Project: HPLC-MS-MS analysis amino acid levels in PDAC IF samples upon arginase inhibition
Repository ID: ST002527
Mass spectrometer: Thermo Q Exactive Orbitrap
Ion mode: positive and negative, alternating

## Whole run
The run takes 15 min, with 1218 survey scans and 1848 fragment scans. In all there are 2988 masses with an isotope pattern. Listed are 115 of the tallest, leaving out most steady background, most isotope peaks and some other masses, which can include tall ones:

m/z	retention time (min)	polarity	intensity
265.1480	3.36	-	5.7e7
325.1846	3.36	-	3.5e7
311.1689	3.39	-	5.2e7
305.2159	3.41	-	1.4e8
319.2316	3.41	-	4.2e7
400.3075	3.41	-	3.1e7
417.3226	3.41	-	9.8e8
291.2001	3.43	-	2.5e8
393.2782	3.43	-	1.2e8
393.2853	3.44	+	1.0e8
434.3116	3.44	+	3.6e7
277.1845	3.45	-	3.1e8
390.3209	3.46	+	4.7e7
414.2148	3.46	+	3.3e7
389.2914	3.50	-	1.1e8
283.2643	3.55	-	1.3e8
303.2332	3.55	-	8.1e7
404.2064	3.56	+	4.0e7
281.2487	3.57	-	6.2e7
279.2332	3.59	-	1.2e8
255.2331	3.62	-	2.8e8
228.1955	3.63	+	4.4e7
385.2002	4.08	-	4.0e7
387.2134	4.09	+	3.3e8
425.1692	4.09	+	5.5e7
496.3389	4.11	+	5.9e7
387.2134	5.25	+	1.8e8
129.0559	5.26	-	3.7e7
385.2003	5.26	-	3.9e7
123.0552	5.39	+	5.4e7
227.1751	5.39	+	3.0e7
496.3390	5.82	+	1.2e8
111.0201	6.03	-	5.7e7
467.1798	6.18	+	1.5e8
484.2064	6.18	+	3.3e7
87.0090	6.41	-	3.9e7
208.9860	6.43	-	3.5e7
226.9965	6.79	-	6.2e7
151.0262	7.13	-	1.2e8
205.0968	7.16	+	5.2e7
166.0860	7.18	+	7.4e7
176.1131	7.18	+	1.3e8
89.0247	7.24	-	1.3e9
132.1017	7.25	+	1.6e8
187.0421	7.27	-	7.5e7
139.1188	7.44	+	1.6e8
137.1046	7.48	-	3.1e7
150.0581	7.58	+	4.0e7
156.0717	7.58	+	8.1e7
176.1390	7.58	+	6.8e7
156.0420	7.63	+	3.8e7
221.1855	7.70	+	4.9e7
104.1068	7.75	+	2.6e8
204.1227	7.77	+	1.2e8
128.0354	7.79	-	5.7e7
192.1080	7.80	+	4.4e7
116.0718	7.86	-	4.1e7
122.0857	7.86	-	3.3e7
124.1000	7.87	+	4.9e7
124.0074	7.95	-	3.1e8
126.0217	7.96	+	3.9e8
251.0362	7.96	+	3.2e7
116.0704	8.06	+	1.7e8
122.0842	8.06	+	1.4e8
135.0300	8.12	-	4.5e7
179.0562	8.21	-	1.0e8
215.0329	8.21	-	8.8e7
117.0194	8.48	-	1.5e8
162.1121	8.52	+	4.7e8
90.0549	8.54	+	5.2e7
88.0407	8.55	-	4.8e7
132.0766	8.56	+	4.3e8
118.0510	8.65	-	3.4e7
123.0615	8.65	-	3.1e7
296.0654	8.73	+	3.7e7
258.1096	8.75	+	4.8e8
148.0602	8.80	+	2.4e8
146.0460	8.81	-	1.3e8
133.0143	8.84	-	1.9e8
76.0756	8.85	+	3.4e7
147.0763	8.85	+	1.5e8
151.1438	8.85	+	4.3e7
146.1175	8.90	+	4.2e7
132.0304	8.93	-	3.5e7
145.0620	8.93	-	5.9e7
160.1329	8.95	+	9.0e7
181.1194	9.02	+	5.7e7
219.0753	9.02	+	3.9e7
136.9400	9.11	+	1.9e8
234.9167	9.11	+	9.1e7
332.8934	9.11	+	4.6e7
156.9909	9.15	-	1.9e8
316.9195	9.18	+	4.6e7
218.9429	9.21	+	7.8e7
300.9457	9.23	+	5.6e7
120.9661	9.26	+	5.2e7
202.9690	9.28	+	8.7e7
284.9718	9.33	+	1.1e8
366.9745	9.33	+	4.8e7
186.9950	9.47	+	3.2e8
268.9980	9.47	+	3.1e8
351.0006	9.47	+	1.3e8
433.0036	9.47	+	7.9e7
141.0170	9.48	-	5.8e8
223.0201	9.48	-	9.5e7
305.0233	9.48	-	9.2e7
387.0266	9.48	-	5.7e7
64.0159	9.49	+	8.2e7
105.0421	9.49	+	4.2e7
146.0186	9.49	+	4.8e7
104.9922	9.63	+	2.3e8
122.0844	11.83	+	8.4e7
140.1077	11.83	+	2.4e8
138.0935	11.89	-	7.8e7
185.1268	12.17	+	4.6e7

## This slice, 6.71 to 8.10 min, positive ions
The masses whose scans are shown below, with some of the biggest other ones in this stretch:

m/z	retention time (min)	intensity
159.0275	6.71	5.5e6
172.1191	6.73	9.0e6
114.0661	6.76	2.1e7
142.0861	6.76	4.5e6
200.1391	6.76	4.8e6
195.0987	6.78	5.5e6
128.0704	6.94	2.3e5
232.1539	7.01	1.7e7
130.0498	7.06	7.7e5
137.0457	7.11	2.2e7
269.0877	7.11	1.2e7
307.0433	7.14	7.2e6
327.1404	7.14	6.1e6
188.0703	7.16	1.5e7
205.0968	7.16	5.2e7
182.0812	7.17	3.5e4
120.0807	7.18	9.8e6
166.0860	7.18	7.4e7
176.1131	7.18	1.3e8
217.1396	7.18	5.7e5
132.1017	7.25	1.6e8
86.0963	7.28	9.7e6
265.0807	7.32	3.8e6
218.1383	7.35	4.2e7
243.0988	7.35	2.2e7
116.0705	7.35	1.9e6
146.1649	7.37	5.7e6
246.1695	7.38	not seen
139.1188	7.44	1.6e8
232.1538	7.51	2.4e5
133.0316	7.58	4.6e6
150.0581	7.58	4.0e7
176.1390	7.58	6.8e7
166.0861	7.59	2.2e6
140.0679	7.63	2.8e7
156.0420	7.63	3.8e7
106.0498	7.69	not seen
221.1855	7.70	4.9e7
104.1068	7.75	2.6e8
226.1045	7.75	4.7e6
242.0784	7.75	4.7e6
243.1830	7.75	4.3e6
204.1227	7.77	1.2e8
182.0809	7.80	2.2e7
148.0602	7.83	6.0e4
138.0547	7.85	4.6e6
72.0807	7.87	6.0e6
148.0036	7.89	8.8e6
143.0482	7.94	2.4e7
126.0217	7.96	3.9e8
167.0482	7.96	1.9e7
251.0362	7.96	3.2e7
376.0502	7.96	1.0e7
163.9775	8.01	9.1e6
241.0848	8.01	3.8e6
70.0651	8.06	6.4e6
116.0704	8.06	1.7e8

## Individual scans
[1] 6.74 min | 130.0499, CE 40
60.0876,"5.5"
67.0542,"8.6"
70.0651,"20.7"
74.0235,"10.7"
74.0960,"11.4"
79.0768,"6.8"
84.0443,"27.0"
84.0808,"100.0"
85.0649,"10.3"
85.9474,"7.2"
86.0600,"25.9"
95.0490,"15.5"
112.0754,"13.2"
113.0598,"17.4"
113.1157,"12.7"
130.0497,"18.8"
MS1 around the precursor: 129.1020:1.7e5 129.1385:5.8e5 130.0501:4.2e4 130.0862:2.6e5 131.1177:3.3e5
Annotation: Best ion formula, uncertain: C5H8NO3+. The spectrum may be mixed.

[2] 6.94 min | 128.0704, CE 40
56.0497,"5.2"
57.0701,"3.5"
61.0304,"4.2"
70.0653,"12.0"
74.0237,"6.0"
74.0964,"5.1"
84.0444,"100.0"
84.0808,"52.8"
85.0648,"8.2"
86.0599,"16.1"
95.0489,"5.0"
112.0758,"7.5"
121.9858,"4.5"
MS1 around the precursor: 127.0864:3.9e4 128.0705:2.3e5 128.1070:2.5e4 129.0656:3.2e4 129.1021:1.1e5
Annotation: Best ion formula, uncertain: C6H10NO2+. (p = 0.78).
Annotated peaks:
56.0497: C3H6N+ (C3H4O2 lost)
70.0653: C4H8N+ (C2H2O2 lost)
74.0237: C2H4NO2+ (C4H6 lost)
84.0444: C4H6NO+ (C2H4O lost)
84.0808: C5H10N+ (CO2 lost)
85.0648: C5H9O+ (HNCO lost)
86.0599: C4H8NO+ (C2H2O lost)

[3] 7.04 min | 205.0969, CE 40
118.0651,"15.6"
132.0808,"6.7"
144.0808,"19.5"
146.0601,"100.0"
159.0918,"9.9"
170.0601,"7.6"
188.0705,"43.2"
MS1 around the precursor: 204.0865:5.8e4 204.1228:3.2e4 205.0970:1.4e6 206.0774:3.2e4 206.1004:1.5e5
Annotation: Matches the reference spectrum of Tryptophan. Formula C11H12N2O2, ion [M+H]+, structure c1(CC(N)C(=O)O)c[nH]c2ccccc12. (Organoheterocyclic compounds / Indoles and derivatives).
Annotated peaks:
118.0651: C8H8N+ (C3H5NO2 lost)
132.0808: C9H10N+ (C2H3NO2 lost)
144.0808: C10H10N+ (CH3NO2 lost)
146.0601: C9H8NO+ (C2H5NO lost)
159.0918: C10H11N2+ tryptophan immonium
170.0601: C11H8NO+ (H2O + NH3 lost)
188.0705: C11H10NO2+ (NH3 lost)

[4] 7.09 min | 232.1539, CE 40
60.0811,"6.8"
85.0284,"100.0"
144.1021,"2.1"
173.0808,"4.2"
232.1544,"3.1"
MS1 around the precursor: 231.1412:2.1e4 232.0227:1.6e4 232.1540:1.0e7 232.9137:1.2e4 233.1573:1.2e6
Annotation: CAR 4:0, C11H22NO4, [M]+ (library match). Branching and the place of the chain on the backbone are not determined. (acylcarnitine).
Annotated peaks:
60.0811: C3H10N+
85.0284: C4H5O2+
144.1021: C7H14NO2+ (C4H8O2 lost)
173.0808: C8H13O4+ (C3H9N lost)
232.1544: C11H22NO4+ (precursor)

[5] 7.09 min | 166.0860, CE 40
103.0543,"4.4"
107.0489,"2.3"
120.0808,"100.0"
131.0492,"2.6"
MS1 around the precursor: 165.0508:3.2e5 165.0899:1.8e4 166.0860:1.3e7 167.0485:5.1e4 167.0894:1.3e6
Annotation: C9H11NO2, seen as [M+H]+; assigned to Phenylalanine, NC(Cc1ccccc1)C(=O)O. (p = 0.94). Likely class: Carboxylic acids and derivatives.
Chance of each structure for C9H11NO2 [M+H]+:
Phenylalanine, NC(Cc1ccccc1)C(=O)O 94%
other 6%
Annotated peaks:
103.0543: C8H7+ (CH5NO2 lost)
120.0808: C8H10N+ phenylalanine immonium

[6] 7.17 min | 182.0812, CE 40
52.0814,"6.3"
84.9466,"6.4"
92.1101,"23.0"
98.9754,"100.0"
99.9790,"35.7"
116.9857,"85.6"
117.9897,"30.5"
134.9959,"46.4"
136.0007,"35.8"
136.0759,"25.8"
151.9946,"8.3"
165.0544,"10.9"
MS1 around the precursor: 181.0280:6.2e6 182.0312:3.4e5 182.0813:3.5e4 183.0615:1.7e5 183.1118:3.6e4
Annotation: Best ion formula, uncertain: C9H12NO3+. This spectrum alone may not be enough to confirm it. Some main peaks are unassigned, so the spectrum may be mixed. The spectrum may be mixed.

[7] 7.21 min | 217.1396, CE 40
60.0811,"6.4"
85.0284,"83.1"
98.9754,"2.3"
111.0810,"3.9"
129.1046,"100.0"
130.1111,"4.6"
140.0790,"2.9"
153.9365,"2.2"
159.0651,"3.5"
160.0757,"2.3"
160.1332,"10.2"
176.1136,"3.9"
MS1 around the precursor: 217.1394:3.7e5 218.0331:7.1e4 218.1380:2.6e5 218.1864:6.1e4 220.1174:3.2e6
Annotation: Formula: undetermined. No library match.

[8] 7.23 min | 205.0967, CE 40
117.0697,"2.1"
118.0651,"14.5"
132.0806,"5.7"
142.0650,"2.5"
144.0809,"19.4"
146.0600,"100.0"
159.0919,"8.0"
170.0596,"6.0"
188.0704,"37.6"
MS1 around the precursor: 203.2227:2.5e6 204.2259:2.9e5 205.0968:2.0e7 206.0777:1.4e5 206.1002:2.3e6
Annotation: [M+H]+ of Tryptophan (C11H12N2O2); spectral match. NC(Cc1c[nH]c2ccccc12)C(=O)O. Class: Organoheterocyclic compounds > Indoles and derivatives.
Annotated peaks:
117.0697: C9H9+ (C2H4N2O2 lost)
118.0651: C8H8N+ (C3H5NO2 lost)
132.0806: C9H10N+ (C2H3NO2 lost)
142.0650: C10H8N+ (CH5NO2 lost)
144.0809: C10H10N+ (CH3NO2 lost)
146.0600: C9H8NO+ (C2H5NO lost)
159.0919: C10H11N2+ tryptophan immonium
170.0596: C11H8NO+ (H2O + NH3 lost)
188.0704: C11H10NO2+ (NH3 lost)

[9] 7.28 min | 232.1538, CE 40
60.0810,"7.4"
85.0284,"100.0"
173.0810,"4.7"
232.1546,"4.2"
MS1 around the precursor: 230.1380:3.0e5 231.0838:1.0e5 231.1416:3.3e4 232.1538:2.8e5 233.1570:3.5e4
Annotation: C11H22NO4, seen as [M]+: CAR 4:0. Class: acylcarnitine.
Annotated peaks:
60.0810: C3H10N+
85.0284: C4H5O2+
173.0810: C8H13O4+ (C3H9N lost)
232.1546: C11H22NO4+ (precursor)

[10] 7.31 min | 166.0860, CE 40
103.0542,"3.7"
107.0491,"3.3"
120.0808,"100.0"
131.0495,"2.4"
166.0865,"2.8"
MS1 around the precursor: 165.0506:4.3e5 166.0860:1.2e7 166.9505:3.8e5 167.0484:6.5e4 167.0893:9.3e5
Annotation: C9H11NO2, seen as [M+H]+; assigned to Phenylalanine, NC(Cc1ccccc1)C(=O)O. (p = 0.94). Likely class: Carboxylic acids and derivatives.
Chance of each structure for C9H11NO2 [M+H]+:
Phenylalanine, NC(Cc1ccccc1)C(=O)O 94%
other 6%
Annotated peaks:
120.0808: C8H10N+ phenylalanine immonium
166.0865: C9H12NO2+ (precursor)

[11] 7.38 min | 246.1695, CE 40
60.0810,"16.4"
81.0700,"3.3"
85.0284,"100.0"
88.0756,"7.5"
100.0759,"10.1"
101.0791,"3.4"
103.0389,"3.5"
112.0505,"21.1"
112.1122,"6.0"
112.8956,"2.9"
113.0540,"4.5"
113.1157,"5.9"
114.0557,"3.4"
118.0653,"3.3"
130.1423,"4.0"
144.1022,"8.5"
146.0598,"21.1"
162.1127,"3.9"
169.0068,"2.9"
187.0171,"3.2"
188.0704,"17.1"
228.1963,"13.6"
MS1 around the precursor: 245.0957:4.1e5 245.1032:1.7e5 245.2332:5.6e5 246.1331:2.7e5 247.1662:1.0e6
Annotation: The ion is C12H24NO4+. (p = 0.99).
Annotated peaks:
60.0810: C3H10N+
85.0284: C4H5O2+
88.0756: C4H10NO+
100.0759: C5H10NO+
112.1122: C7H14N+
144.1022: C7H14NO2+

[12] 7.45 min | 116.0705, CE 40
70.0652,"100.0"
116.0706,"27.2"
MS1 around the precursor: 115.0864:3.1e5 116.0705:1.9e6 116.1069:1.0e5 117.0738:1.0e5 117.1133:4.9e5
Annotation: Ion C5H10NO2+, likely [M+H]+ of C5H9NO2; structure open. (p = 0.77). Likely class: Carboxylic acids and derivatives.
Chance of each structure for C5H9NO2 [M+H]+:
Proline, O=C(O)C1CCCN1 34%
other 66%
Annotated peaks:
70.0652: C4H8N+ (CH2O2 lost)
116.0706: C5H10NO2+ (precursor)

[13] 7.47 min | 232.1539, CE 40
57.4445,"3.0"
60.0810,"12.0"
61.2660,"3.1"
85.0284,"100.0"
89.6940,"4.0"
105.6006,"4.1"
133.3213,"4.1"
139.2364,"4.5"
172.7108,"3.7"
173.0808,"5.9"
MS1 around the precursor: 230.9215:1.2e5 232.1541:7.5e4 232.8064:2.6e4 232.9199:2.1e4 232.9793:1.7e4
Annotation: The ion is C11H22NO4+. (p = 1.00).
Annotated peaks:
60.0810: C3H10N+
85.0284: C4H5O2+
173.0808: C8H13O4+ (C3H9N lost)

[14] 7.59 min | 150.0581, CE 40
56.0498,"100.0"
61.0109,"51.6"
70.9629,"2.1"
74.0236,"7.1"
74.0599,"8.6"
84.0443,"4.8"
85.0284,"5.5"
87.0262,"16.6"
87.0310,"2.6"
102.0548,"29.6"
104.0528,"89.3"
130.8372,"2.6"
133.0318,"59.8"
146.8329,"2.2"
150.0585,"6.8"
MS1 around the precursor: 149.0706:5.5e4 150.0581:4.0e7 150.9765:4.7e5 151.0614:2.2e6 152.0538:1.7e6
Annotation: Level 2: Methionine | C5H11NO2S | [M+H]+ | CSCCC(N)C(=O)O. (Carboxylic acids and derivatives).
Annotated peaks:
56.0498: C3H6N+ (C2H6O2S lost)
61.0109: C2H5S+ (C3H7NO2 lost)
74.0236: C2H4NO2+ (C3H8S lost)
74.0599: C3H8NO+ (C2H4OS lost)
84.0443: C4H6NO+
85.0284: C4H5O2+
87.0262: C4H7S+ (CH5NO2 lost)
102.0548: C4H8NO2+ (CH4S lost)
104.0528: C4H10NS+ (CH2O2 lost)
133.0318: C5H9O2S+ (NH3 lost)
150.0585: C5H12NO2S+ (precursor)

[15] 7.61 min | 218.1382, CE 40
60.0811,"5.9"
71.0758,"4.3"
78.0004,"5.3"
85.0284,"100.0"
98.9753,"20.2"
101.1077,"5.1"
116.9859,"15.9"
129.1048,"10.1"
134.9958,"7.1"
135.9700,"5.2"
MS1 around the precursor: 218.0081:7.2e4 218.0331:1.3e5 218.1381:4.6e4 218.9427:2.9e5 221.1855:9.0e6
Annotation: The ion is C10H20NO4+. (p = 0.94).
Annotated peaks:
85.0284: C4H5O2+

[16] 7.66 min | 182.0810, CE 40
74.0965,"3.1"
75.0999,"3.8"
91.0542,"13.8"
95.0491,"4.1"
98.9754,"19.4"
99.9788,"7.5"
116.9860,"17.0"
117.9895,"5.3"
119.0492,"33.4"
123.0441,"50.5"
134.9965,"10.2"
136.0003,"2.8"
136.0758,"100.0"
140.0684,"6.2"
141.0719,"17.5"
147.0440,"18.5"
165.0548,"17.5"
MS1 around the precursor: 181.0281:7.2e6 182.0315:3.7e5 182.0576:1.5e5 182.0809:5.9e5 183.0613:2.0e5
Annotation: Formula C9H11NO3, ion [M+H]+. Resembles Tyrosine (O=C(O)C(N)Cc1ccc(O)cc1) but not peak for peak; possibly an isomer. Belongs to Organic acids and derivatives > Carboxylic acids and derivatives.
Annotated peaks:
91.0542: C7H7+ (C2H5NO3 lost)
95.0491: C6H7O+ (C3H5NO2 lost)
119.0492: C8H7O+ (CH5NO2 lost)
123.0441: C7H7O2+ (C2H5NO lost)
136.0758: C8H10NO+ (CH2O2 lost)
147.0440: C9H7O2+ (H2O + NH3 lost)
165.0548: C9H9O3+ (NH3 lost)

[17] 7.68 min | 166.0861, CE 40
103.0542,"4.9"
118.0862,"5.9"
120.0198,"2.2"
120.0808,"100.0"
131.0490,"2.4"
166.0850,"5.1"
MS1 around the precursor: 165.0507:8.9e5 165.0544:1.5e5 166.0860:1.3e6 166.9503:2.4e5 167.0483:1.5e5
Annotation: C9H11NO2, seen as [M+H]+; assigned to Phenylalanine, NC(Cc1ccccc1)C(=O)O. (p = 0.93). Likely class: Carboxylic acids and derivatives.
Chance of each structure for C9H11NO2 [M+H]+:
Phenylalanine, NC(Cc1ccccc1)C(=O)O 93%
other 7%
Annotated peaks:
103.0542: C8H7+ (CH5NO2 lost)
120.0808: C8H10N+ phenylalanine immonium
166.0850: C9H12NO2+ (precursor)

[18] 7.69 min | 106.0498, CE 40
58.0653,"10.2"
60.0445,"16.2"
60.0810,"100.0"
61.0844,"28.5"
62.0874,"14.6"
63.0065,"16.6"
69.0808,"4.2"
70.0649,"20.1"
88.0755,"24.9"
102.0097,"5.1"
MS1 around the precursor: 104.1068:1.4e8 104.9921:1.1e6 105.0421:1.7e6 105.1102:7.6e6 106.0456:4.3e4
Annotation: Ion C3H8NO3+, likely [M+H]+ of C3H7NO3; structure open.

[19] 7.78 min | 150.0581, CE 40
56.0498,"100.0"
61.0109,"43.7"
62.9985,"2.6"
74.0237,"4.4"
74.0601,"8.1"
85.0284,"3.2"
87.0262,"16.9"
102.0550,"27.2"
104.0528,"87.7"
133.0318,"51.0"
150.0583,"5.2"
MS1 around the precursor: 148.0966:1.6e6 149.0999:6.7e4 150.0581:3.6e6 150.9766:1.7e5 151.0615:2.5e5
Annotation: Methionine, C5H11NO2S, [M+H]+, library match (level 2). SMILES C(=O)(O)C(N)CCSC. Class: Carboxylic acids and derivatives.
Annotated peaks:
56.0498: C3H6N+ (C2H6O2S lost)
61.0109: C2H5S+ (C3H7NO2 lost)
74.0237: C2H4NO2+ (C3H8S lost)
74.0601: C3H8NO+ (C2H4OS lost)
85.0284: C4H5O2+
87.0262: C4H7S+ (CH5NO2 lost)
102.0550: C4H8NO2+ (CH4S lost)
104.0528: C4H10NS+ (CH2O2 lost)
133.0318: C5H9O2S+ (NH3 lost)
150.0583: C5H12NO2S+ (precursor)

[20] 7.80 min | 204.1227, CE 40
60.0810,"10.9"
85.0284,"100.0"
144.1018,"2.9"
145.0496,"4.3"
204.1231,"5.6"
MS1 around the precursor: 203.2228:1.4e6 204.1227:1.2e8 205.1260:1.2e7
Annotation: The ion is C9H18NO4+. (p = 1.00). Likely class: Carboxylic acids and derivatives.
Annotated peaks:
60.0810: C3H10N+
85.0284: C4H5O2+
145.0496: C6H9O4+ (C3H9N lost)
204.1231: C9H18NO4+ (precursor)

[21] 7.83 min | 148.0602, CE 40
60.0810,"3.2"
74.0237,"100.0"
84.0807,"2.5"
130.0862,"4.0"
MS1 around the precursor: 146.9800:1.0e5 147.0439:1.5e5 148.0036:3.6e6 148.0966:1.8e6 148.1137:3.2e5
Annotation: Ion C5H10NO4+, likely [M+H]+ of C5H9NO4; structure open. (p = 1.00). Likely class: Carboxylic acids and derivatives.
Chance of each structure for C5H9NO4 [M+H]+:
threo-beta-Methylaspartic acid, CC(C(=O)O)C(N)C(=O)O 49%
5-Hydroxy-4-oxo-norvaline, NC(CC(=O)CO)C(=O)O 22%
2-amino-4-hydroxy-3-oxopentanoic acid, CC(O)C(=O)C(N)C(=O)O 11%
COC(=O)CC(N)C(=O)O 10%
other 8%
Annotated peaks:
74.0237: C2H4NO2+ (C3H6O2 lost)

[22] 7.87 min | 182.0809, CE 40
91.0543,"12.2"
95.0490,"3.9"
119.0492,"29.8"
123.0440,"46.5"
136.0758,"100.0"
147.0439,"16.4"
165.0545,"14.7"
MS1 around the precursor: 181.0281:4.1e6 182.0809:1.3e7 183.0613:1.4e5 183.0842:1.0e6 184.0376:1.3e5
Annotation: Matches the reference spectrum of Tyrosine. Formula C9H11NO3, ion [M+H]+, structure NC(Cc1ccc(O)cc1)C(=O)O. (Organic acids and derivatives > Carboxylic acids and derivatives).
Annotated peaks:
91.0543: C7H7+ (C2H5NO3 lost)
95.0490: C6H7O+ (C3H5NO2 lost)
119.0492: C8H7O+ (CH5NO2 lost)
123.0440: C7H7O2+ (C2H5NO lost)
136.0758: C8H10NO+ (CH2O2 lost)
147.0439: C9H7O2+ (H2O + NH3 lost)
165.0545: C9H9O3+ (NH3 lost)

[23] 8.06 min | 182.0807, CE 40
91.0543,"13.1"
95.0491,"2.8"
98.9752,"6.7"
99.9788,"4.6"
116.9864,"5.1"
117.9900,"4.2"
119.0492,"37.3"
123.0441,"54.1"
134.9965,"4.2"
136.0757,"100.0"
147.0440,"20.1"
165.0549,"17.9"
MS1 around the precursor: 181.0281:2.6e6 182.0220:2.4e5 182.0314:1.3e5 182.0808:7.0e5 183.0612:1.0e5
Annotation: Neutral formula C9H11NO3 ([M+H]+); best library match Tyrosine, SMILES NC(Cc1ccc(O)cc1)C(=O)O. Class: Organic acids and derivatives / Carboxylic acids and derivatives.
Annotated peaks:
91.0543: C7H7+ (C2H5NO3 lost)
95.0491: C6H7O+ (C3H5NO2 lost)
119.0492: C8H7O+ (CH5NO2 lost)
123.0441: C7H7O2+ (C2H5NO lost)
136.0757: C8H10NO+ (CH2O2 lost)
147.0440: C9H7O2+ (H2O + NH3 lost)
165.0549: C9H9O3+ (NH3 lost)

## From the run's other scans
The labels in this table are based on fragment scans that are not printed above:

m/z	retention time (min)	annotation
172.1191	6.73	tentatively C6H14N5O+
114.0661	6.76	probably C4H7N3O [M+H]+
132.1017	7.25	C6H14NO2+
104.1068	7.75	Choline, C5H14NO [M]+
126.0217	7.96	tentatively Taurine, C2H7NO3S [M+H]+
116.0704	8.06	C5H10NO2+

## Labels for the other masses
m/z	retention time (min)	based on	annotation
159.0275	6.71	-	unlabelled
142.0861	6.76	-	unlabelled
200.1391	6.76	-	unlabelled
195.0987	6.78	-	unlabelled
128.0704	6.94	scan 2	tentatively C6H10NO2+
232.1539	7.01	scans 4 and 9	putatively CAR 4:0, C11H22NO4 [M]+
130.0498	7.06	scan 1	tentatively C5H8NO3+ (the spectrum may be mixed)
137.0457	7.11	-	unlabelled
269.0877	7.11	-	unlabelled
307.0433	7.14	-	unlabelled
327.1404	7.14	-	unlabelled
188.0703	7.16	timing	probably [M+H-NH3]+ of the molecule that gives 205.0968 (putatively Tryptophan)
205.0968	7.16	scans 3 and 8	putatively Tryptophan, C11H12N2O2 [M+H]+
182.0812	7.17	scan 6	tentatively C9H12NO3+ (the spectrum may be mixed)
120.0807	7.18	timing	probably an in-source fragment of the molecule that gives 166.0860 (Phenylalanine)
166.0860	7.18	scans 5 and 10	Phenylalanine, C9H11NO2 [M+H]+
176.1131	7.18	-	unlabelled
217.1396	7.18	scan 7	unlabelled
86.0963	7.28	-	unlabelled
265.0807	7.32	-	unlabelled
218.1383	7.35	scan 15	C10H20NO4+
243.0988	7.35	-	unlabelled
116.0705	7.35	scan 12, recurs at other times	probably C5H9NO2 [M+H]+ (perhaps background, or a peak's tail)
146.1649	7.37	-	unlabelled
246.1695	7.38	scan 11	C12H24NO4+ (not in the survey scan, so doubtful)
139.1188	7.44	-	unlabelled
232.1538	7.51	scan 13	C11H22NO4+
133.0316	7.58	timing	probably [M+H-NH3]+ of the molecule that gives 150.0581 (putatively Methionine)
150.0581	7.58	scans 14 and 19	putatively Methionine, C5H11NO2S [M+H]+
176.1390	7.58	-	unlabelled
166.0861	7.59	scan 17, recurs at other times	Phenylalanine, C9H11NO2 [M+H]+ (perhaps background, or a peak's tail)
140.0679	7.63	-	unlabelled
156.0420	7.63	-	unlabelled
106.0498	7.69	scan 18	probably C3H7NO3 [M+H]+ (not in the survey scan, so doubtful)
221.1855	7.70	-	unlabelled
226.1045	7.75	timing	probably [M+Na]+ of the molecule that gives 204.1227 (C9H17NO4)
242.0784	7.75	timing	probably [M+K]+ of the molecule that gives 204.1227 (C9H17NO4)
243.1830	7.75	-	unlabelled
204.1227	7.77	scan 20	C9H18NO4+, which with 226.1045 and 242.0784 fits [M+H]+ of C9H17NO4
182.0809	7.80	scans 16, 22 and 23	putatively Tyrosine, C9H11NO3 [M+H]+
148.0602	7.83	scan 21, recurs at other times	probably C5H9NO4 [M+H]+ (perhaps background, or a peak's tail)
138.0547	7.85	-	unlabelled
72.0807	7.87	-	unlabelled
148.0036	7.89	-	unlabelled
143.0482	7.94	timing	probably [M+NH4]+ of the molecule that gives 126.0217 (tentatively Taurine)
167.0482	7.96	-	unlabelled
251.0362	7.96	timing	probably [2M+H]+ of the molecule that gives 126.0217 (tentatively Taurine)
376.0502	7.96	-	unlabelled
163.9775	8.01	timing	probably [M+K]+ of the molecule that gives 126.0217 (tentatively Taurine)
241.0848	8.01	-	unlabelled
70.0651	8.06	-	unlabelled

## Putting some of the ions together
- At 7.16 min, 2 masses probably come from one molecule, putatively Tryptophan (C11H12N2O2): 205.0968 [M+H]+ and 188.0703 [M+H-NH3]+.
- At 7.18 min, 2 masses probably come from one molecule, Phenylalanine (C9H11NO2): 166.0860 [M+H]+ and 120.0807 fragment.
- At 7.58 min, 2 masses probably come from one molecule, putatively Methionine (C5H11NO2S): 150.0581 [M+H]+ and 133.0316 [M+H-NH3]+.
- At 7.77 min, 3 masses probably come from one molecule, C9H17NO4: 204.1227 [M+H]+, 226.1045 [M+Na]+ and 242.0784 [M+K]+.
- At 7.96 min, 4 masses probably come from one molecule, tentatively Taurine (C2H7NO3S): 126.0217 [M+H]+, 143.0482 [M+NH4]+, 163.9775 [M+K]+ and 251.0362 [2M+H]+.